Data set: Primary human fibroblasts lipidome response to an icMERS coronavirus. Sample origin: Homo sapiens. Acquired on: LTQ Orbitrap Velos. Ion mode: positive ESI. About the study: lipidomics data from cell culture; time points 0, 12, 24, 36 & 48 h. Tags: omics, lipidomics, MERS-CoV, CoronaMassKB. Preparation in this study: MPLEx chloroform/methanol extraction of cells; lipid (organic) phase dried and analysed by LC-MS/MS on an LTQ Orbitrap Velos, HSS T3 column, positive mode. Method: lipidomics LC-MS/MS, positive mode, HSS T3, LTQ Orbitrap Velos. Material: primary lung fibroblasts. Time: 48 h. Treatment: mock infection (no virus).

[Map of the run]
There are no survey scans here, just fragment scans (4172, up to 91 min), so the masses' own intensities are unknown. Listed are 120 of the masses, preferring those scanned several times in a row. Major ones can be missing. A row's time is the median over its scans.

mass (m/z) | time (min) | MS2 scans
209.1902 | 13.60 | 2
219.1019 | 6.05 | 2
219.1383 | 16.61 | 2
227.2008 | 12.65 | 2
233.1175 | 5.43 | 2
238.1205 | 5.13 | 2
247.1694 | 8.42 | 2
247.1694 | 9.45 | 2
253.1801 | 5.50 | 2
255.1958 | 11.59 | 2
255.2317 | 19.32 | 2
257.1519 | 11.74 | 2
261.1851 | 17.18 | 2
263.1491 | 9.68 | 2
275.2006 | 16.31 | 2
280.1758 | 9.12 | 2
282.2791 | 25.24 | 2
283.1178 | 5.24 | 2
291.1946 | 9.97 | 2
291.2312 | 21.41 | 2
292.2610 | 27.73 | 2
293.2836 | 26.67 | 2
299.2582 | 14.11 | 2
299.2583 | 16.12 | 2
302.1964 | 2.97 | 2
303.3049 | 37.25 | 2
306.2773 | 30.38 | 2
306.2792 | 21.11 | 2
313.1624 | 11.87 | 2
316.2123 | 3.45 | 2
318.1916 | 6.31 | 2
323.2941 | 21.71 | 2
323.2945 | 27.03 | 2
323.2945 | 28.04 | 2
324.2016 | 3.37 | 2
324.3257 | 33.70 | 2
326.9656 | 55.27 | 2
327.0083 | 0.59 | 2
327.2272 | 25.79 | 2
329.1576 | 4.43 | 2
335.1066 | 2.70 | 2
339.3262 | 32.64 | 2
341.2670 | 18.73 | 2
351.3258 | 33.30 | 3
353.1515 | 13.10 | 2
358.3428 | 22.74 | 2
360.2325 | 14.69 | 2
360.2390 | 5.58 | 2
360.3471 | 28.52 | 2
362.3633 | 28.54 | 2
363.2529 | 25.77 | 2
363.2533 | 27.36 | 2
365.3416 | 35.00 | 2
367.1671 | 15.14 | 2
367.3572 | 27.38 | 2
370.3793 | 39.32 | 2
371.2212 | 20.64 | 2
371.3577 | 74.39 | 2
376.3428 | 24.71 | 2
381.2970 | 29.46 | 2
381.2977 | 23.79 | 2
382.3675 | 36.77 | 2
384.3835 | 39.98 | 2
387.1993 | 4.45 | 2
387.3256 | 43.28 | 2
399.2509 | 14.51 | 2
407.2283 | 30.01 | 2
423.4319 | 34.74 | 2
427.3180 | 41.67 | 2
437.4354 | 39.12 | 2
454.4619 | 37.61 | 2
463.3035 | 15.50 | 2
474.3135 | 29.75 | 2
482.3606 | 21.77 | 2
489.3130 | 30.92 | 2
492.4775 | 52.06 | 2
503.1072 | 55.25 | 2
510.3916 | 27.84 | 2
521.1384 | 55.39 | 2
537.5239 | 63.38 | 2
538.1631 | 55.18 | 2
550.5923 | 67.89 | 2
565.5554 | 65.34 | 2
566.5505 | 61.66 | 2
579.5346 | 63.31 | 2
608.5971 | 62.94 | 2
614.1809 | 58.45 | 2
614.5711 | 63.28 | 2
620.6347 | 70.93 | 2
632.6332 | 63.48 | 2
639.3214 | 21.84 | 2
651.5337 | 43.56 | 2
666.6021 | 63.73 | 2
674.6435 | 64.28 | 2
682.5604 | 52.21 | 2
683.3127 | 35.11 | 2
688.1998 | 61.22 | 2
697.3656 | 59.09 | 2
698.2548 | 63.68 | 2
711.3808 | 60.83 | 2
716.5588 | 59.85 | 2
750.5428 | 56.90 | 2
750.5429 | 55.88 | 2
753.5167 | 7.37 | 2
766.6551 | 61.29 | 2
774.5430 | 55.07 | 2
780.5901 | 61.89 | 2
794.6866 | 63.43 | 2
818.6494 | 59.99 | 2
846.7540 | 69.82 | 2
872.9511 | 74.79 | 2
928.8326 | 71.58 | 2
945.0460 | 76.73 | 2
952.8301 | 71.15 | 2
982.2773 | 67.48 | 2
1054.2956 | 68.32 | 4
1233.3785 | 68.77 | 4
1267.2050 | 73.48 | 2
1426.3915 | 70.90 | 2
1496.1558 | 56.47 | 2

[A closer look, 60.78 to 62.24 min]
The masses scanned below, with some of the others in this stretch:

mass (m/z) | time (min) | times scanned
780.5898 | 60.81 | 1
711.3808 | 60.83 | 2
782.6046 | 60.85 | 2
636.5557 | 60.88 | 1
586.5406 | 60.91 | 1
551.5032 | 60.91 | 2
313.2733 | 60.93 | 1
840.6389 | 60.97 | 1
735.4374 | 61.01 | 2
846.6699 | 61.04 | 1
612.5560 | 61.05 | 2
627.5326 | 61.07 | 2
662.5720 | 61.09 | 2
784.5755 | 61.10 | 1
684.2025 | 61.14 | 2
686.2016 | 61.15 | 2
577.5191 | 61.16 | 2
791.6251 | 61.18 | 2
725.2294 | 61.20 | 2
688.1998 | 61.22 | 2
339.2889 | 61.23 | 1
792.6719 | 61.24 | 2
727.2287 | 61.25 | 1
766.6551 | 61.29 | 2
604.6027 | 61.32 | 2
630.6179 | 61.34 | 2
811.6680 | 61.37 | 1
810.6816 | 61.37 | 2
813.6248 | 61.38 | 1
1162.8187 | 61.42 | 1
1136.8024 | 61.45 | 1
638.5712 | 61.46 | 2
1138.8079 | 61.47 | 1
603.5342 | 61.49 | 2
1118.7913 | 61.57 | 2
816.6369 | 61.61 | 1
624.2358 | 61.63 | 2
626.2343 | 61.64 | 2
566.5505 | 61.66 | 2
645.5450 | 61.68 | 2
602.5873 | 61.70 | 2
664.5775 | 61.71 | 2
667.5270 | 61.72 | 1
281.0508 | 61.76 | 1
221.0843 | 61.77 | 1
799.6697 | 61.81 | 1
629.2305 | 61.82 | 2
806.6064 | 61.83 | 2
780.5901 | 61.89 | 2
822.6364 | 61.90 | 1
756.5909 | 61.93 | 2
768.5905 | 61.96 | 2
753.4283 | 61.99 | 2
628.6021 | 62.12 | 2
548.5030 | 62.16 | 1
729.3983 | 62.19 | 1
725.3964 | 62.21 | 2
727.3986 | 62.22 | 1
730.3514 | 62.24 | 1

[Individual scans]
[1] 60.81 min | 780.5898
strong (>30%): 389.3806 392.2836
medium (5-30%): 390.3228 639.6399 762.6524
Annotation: The ion is C45H83NO7P+. Likely class: Glycerophospholipids. A better scan would help confirm this.

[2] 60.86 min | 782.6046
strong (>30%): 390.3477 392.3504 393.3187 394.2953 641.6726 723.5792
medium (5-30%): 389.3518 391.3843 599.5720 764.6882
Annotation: Tentative composition C45H85NO7P+.

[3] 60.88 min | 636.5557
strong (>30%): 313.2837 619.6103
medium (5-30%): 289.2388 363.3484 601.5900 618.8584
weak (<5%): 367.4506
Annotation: Tentative composition C39H74NO5+. A better scan would help confirm this. Much of the strong signal is not assigned to this ion.

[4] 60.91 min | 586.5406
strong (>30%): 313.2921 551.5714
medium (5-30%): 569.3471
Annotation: The ion is C35H72NO5+. A better scan would help confirm this. Much of the strong signal is not assigned to this ion.

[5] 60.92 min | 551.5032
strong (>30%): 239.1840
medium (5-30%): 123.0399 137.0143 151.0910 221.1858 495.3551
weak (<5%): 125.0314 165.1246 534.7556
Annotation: The ion is C35H67O4+. A better scan would help confirm this. Much of the strong signal is not assigned to this ion.

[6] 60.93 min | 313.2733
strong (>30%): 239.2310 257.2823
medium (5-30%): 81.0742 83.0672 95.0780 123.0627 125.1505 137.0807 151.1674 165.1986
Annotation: The ion is C19H37O3+. A better scan would help confirm this. Much of the strong signal is not assigned to this ion.

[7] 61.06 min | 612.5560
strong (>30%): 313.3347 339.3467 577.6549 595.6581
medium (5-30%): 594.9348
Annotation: The ion is C37H74NO5+. A better scan would help confirm this.

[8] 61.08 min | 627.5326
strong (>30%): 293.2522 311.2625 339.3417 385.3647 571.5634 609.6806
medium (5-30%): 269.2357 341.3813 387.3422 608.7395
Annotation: Tentative composition C41H71O4+. A better scan would help confirm this. Much of the strong signal is not assigned to this ion.

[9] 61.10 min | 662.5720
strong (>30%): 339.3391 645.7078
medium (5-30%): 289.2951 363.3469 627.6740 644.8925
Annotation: Tentative composition C41H76NO5+. Much of the strong signal is not assigned to this ion.

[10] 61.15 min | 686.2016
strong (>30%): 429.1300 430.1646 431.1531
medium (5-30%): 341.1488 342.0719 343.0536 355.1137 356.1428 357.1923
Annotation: Likely siloxane background ion. A better scan would help confirm this.

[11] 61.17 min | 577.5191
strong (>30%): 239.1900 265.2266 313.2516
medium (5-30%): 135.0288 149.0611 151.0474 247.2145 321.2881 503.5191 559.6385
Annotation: The ion is C37H69O4+. A better scan would help confirm this. Much of the strong signal is not assigned to this ion.

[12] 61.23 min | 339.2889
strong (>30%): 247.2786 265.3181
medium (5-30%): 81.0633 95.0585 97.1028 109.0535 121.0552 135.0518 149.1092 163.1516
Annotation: The ion is C21H39O3+. A better scan would help confirm this. Much of the strong signal is not assigned to this ion.

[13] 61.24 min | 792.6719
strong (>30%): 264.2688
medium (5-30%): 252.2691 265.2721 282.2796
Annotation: A weak lead: HexCer 42:2;O2, C48H91NO8, [M+H-H2O]+.
Fragment ions:
- 282.2796 C18H36NO+
- 264.2688 C18H34N+
- 252.2691 C17H34N+

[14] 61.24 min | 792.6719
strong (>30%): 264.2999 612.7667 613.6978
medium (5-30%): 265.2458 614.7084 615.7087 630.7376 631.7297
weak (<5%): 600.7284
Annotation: The ion is C48H90NO7+. A better scan would help confirm this. Much of the strong signal is not assigned to this ion.

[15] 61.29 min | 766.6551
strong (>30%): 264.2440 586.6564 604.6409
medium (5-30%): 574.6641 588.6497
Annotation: The ion is C46H88NO7+. A better scan would help confirm this.

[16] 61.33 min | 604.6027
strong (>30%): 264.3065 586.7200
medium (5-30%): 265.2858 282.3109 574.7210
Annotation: Tentative composition C40H78NO2+. A better scan would help confirm this. Much of the strong signal is not assigned to this ion.

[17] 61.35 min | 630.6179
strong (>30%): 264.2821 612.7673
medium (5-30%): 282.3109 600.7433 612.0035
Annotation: The ion is C42H80NO2+. A better scan would help confirm this. Much of the strong signal is not assigned to this ion.

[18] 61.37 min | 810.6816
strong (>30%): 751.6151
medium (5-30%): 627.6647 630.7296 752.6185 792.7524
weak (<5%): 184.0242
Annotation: Tentative composition C48H92NO8+.

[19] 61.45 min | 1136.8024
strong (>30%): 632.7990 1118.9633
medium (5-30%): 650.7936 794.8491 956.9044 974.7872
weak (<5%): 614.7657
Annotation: Tentative composition C60H114NO18+. This ion alone may not settle the call. Much of the strong signal is not assigned to this ion.

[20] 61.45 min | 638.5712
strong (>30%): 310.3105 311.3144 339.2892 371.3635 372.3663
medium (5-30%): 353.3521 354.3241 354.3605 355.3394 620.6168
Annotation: Tentative composition C39H76NO5+.

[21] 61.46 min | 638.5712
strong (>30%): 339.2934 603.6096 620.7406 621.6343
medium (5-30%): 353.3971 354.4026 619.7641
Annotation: The ion is C39H76NO5+. A better scan would help confirm this. Much of the strong signal is not assigned to this ion.

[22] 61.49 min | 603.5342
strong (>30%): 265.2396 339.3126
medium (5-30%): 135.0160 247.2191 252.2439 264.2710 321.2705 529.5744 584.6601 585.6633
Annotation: Tentative composition C39H71O4+. Much of the strong signal is not assigned to this ion.

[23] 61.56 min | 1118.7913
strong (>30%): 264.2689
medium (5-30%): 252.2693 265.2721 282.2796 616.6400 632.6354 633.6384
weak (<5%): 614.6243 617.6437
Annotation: Tentatively CCCCCCCCCCCCCC=CC(O)C(COC1OC(CO)C(OC2OC(CO)C(OC3OC(CO)C(O)C(O)C3O)C(O)C2O)C(O)C1O)NC(=O)CCCCCCCCCCCCCCCCCCCCCCC or a related isomer (C60H113NO18, [M+H-H2O]+). Likely class: Sphingolipids.
Fragment ions:
- 632.6354 C42H82NO2+
- 616.6400 C42H82NO+
- 282.2796 C18H36NO+
- 264.2689 C18H34N+
- 252.2693 C17H34N+
Chance of each structure for C60H113NO18 [M+H-H2O]+:
- CCCCCCCCCCCCCC=CC(O)C(COC1OC(CO)C(OC2OC(CO)C(OC3OC(CO)C(O)C(O)C3O)C(O)C2O)C(O)C1O)NC(=O)CCCCCCCCCCCCCCCCCCCCCCC: 0.25
- CCCCCCCCCCCCCC=CC(O)C(COC1OC(CO)C(O)C(OC2OC(CO)C(O)C(O)C2O)C1OC1OC(CO)C(O)C(O)C1O)NC(=O)CCCCCCCCCCCCCCCCCCCCCCC: 0.07
- CCCCCCCCCCCCCC=CC(O)C(COC1OC(COC2OC(CO)C(OC3OC(CO)C(O)C(O)C3O)C(O)C2O)C(O)C(O)C1O)NC(=O)CCCCCCCCCCCCCCCCCCCCCCC: 0.06
- iGb3Cer d18:1/24:0, CCCCCCCCCCCCCC=CC(O)C(COC1OC(CO)C(OC2OC(CO)C(O)C(OC3OC(CO)C(O)C(O)C3O)C2O)C(O)C1O)NC(=O)CCCCCCCCCCCCCCCCCCCCCCC: 0.06
- other: 0.56

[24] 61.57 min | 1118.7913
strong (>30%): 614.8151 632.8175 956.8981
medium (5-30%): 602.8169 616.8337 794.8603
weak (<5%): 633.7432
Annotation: The ion is C60H112NO17+. A better scan would help confirm this.

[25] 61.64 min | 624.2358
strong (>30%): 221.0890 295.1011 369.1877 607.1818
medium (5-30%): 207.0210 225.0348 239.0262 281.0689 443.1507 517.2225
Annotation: Likely siloxane background ion. A better scan would help confirm this.

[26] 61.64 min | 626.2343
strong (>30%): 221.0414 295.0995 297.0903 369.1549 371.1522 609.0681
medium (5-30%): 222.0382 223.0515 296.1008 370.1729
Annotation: Likely siloxane background ion. A better scan would help confirm this.

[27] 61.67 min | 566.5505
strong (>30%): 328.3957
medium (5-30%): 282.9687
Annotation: Tentative composition C36H72NO3+.

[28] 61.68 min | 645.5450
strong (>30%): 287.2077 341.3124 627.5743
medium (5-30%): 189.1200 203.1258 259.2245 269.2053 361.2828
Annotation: Tentative composition C41H73O5+. A better scan would help confirm this. Much of the strong signal is not assigned to this ion.

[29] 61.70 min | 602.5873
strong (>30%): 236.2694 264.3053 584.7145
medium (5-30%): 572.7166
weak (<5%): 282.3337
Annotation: The ion is C40H76NO2+. A better scan would help confirm this. Much of the strong signal is not assigned to this ion.

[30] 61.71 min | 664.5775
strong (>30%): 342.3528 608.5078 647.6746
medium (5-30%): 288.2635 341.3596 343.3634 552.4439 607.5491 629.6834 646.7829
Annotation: Tentative composition C41H76NO5+. The selected precursor is its M+2 isotope peak.

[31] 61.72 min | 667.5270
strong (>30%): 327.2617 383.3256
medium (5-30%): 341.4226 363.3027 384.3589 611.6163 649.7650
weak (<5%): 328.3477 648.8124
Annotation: The ion is C41H72NaO5+. A better scan would help confirm this.

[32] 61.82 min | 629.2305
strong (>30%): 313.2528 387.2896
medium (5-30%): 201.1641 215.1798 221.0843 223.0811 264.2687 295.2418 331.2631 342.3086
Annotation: No confident match or formula.

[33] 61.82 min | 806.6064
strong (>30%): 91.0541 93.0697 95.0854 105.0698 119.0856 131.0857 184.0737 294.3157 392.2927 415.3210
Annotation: Tentative composition C47H85NO7P+.
Fragment ions:
- 415.3210 C27H43O3+
- 392.2927 C20H43NO4P+
- 294.3157 C20H40N+
- 184.0737 C5H15NO4P+
- 131.0857 C10H11+
- 119.0856 C9H11+
- 105.0698 C8H9+
- 95.0854 C7H11+
- 93.0697 C7H9+
- 91.0541 C7H7+

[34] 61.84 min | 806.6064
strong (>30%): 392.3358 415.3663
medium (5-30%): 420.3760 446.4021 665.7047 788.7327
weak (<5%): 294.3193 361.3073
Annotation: The ion is C47H85NO7P+. A better scan would help confirm this.

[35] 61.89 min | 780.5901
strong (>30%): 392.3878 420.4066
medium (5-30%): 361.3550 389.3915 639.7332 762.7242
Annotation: Tentative composition C45H83NO7P+. A better scan would help confirm this. Much of the strong signal is not assigned to this ion.

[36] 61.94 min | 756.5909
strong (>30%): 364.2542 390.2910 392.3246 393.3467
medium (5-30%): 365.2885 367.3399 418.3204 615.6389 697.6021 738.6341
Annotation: The ion is C43H83NO7P+. A better scan would help confirm this.

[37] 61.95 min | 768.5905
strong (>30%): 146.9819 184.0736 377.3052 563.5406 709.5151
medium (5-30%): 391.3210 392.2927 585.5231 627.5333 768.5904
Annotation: A weak lead: PC 36:2, C44H84NO8P, [M+H-H2O]+. A better scan would help confirm this.
Fragment ions:
- 768.5904 precursor
- 709.5151 C41H74O7P+ (C3H9N lost)
- 627.5333 C41H71O4+
- 585.5231 C39H69O3+
- 563.5406 C37H71O3+
- 392.2927 C20H43NO4P+
- 391.3210 C25H43O3+
- 377.3052 C24H41O3+
- 184.0736 C5H15NO4P+

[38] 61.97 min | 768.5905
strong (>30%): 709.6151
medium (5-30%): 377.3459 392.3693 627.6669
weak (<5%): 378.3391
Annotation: Tentative composition C44H83NO7P+. A better scan would help confirm this.

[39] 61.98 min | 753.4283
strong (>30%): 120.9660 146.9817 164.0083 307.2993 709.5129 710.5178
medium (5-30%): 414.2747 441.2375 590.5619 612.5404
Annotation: Unassigned.

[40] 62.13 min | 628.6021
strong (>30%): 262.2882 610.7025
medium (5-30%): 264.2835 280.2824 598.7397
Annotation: The ion is C42H78NO2+. A better scan would help confirm this. Much of the strong signal is not assigned to this ion.

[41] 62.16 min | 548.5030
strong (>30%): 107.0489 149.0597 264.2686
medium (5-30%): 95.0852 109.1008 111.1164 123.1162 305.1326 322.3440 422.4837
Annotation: Tentative composition C35H66NO3+. A better scan would help confirm this.
Fragment ions:
- 264.2686 C18H34N+
- 149.0597 C9H9O2+
- 123.1162 C9H15+
- 111.1164 C8H15+
- 109.1008 C8H13+
- 107.0489 C7H7O+
- 95.0852 C7H11+
Chance of each structure for C35H62O3 [M+NH4]+:
- Irganox 1076, CCCCCCCCCCCCCCCCCCOC(=O)CCc1cc(C(C)(C)C)c(O)c(C(C)(C)C)c1: 0.10
- hexacosyl 3-(4-hydroxyphenyl)propanoate, CCCCCCCCCCCCCCCCCCCCCCCCCCOC(=O)CCc1ccc(O)cc1: 0.03
- other: 0.87

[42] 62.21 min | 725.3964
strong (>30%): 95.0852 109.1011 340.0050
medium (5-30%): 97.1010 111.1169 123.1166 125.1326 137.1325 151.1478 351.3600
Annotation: By mass alone: 151.1478 C11H19+, 137.1325 C10H17+, 125.1326 C9H17+, 123.1166 C9H15+, 111.1169 C8H15+, 109.1011 C8H13+, 97.1010 C7H13+, 95.0852 C7H11+.

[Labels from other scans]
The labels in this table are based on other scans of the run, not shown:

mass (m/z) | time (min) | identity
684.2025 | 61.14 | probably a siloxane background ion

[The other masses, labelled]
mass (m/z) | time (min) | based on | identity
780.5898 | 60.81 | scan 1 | probably C45H83NO7P+
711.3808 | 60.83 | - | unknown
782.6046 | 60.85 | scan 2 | tentatively C45H85NO7P+
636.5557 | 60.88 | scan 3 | tentatively C39H74NO5+ (the spectrum may be mixed)
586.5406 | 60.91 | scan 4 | probably C35H72NO5+ (the spectrum may be mixed)
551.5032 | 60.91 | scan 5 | probably C35H67O4+ (the spectrum may be mixed)
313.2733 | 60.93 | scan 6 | probably C19H37O3+ (the spectrum may be mixed)
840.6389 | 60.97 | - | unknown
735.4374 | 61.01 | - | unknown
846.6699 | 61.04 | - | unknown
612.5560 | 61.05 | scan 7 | probably C37H74NO5+
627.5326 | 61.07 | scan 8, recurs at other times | tentatively C41H71O4+ (the spectrum may be mixed) (perhaps background, or a peak's tail)
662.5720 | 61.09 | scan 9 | tentatively C41H76NO5+ (the spectrum may be mixed)
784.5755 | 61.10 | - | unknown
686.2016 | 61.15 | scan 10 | probably a siloxane background ion
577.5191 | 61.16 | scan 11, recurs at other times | probably C37H69O4+ (the spectrum may be mixed) (perhaps background, or a peak's tail)
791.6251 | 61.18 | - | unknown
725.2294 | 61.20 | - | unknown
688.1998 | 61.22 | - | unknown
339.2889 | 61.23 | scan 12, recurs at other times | probably C21H39O3+ (the spectrum may be mixed) (perhaps background, or a peak's tail)
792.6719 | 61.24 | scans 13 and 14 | tentatively HexCer 42:2;O2, C48H91NO8 [M+H-H2O]+
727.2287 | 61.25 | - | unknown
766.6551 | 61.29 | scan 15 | probably C46H88NO7+
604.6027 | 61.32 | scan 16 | tentatively C40H78NO2+ (the spectrum may be mixed)
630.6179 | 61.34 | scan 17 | probably C42H80NO2+ (the spectrum may be mixed)
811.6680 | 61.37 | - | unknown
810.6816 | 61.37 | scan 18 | tentatively C48H92NO8+
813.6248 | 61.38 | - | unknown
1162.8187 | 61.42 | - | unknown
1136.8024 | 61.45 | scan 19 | tentatively C60H114NO18+ (the spectrum may be mixed)
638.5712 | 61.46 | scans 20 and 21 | tentatively C39H76NO5+
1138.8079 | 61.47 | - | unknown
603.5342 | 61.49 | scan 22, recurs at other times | tentatively C39H71O4+ (the spectrum may be mixed) (perhaps background, or a peak's tail)
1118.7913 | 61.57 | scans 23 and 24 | tentatively CCCCCCCCCCCCCC=CC(O)C(COC1OC(CO)C(OC2OC(CO)C(OC3OC(CO)C(O)C(O)C3O)C(O)C2O)C(O)C1O)NC(=O)CCCCCCCCCCCCCCCCCCCCCCC or an isomer, C60H113NO18 [M+H-H2O]+
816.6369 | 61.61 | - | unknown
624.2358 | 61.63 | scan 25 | probably a siloxane background ion
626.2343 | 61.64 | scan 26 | probably a siloxane background ion
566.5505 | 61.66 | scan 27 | tentatively C36H72NO3+
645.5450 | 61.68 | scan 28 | tentatively C41H73O5+ (the spectrum may be mixed)
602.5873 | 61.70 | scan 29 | probably C40H76NO2+ (the spectrum may be mixed)
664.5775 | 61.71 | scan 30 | perhaps an isotope peak of C41H76NO5+
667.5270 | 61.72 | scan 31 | probably C41H72NaO5+
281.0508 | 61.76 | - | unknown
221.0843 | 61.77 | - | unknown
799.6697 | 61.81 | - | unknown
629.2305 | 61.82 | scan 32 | unknown
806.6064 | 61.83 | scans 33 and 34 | tentatively C47H85NO7P+
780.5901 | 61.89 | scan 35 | tentatively C45H83NO7P+ (the spectrum may be mixed)
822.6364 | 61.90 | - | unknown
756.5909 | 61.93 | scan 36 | probably C43H83NO7P+
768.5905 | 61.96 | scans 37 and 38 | tentatively PC 36:2, C44H84NO8P [M+H-H2O]+
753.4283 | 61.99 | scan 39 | unknown
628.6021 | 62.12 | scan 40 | probably C42H78NO2+ (the spectrum may be mixed)
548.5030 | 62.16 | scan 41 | tentatively C35H66NO3+
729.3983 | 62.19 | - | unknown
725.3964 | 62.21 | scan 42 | unknown
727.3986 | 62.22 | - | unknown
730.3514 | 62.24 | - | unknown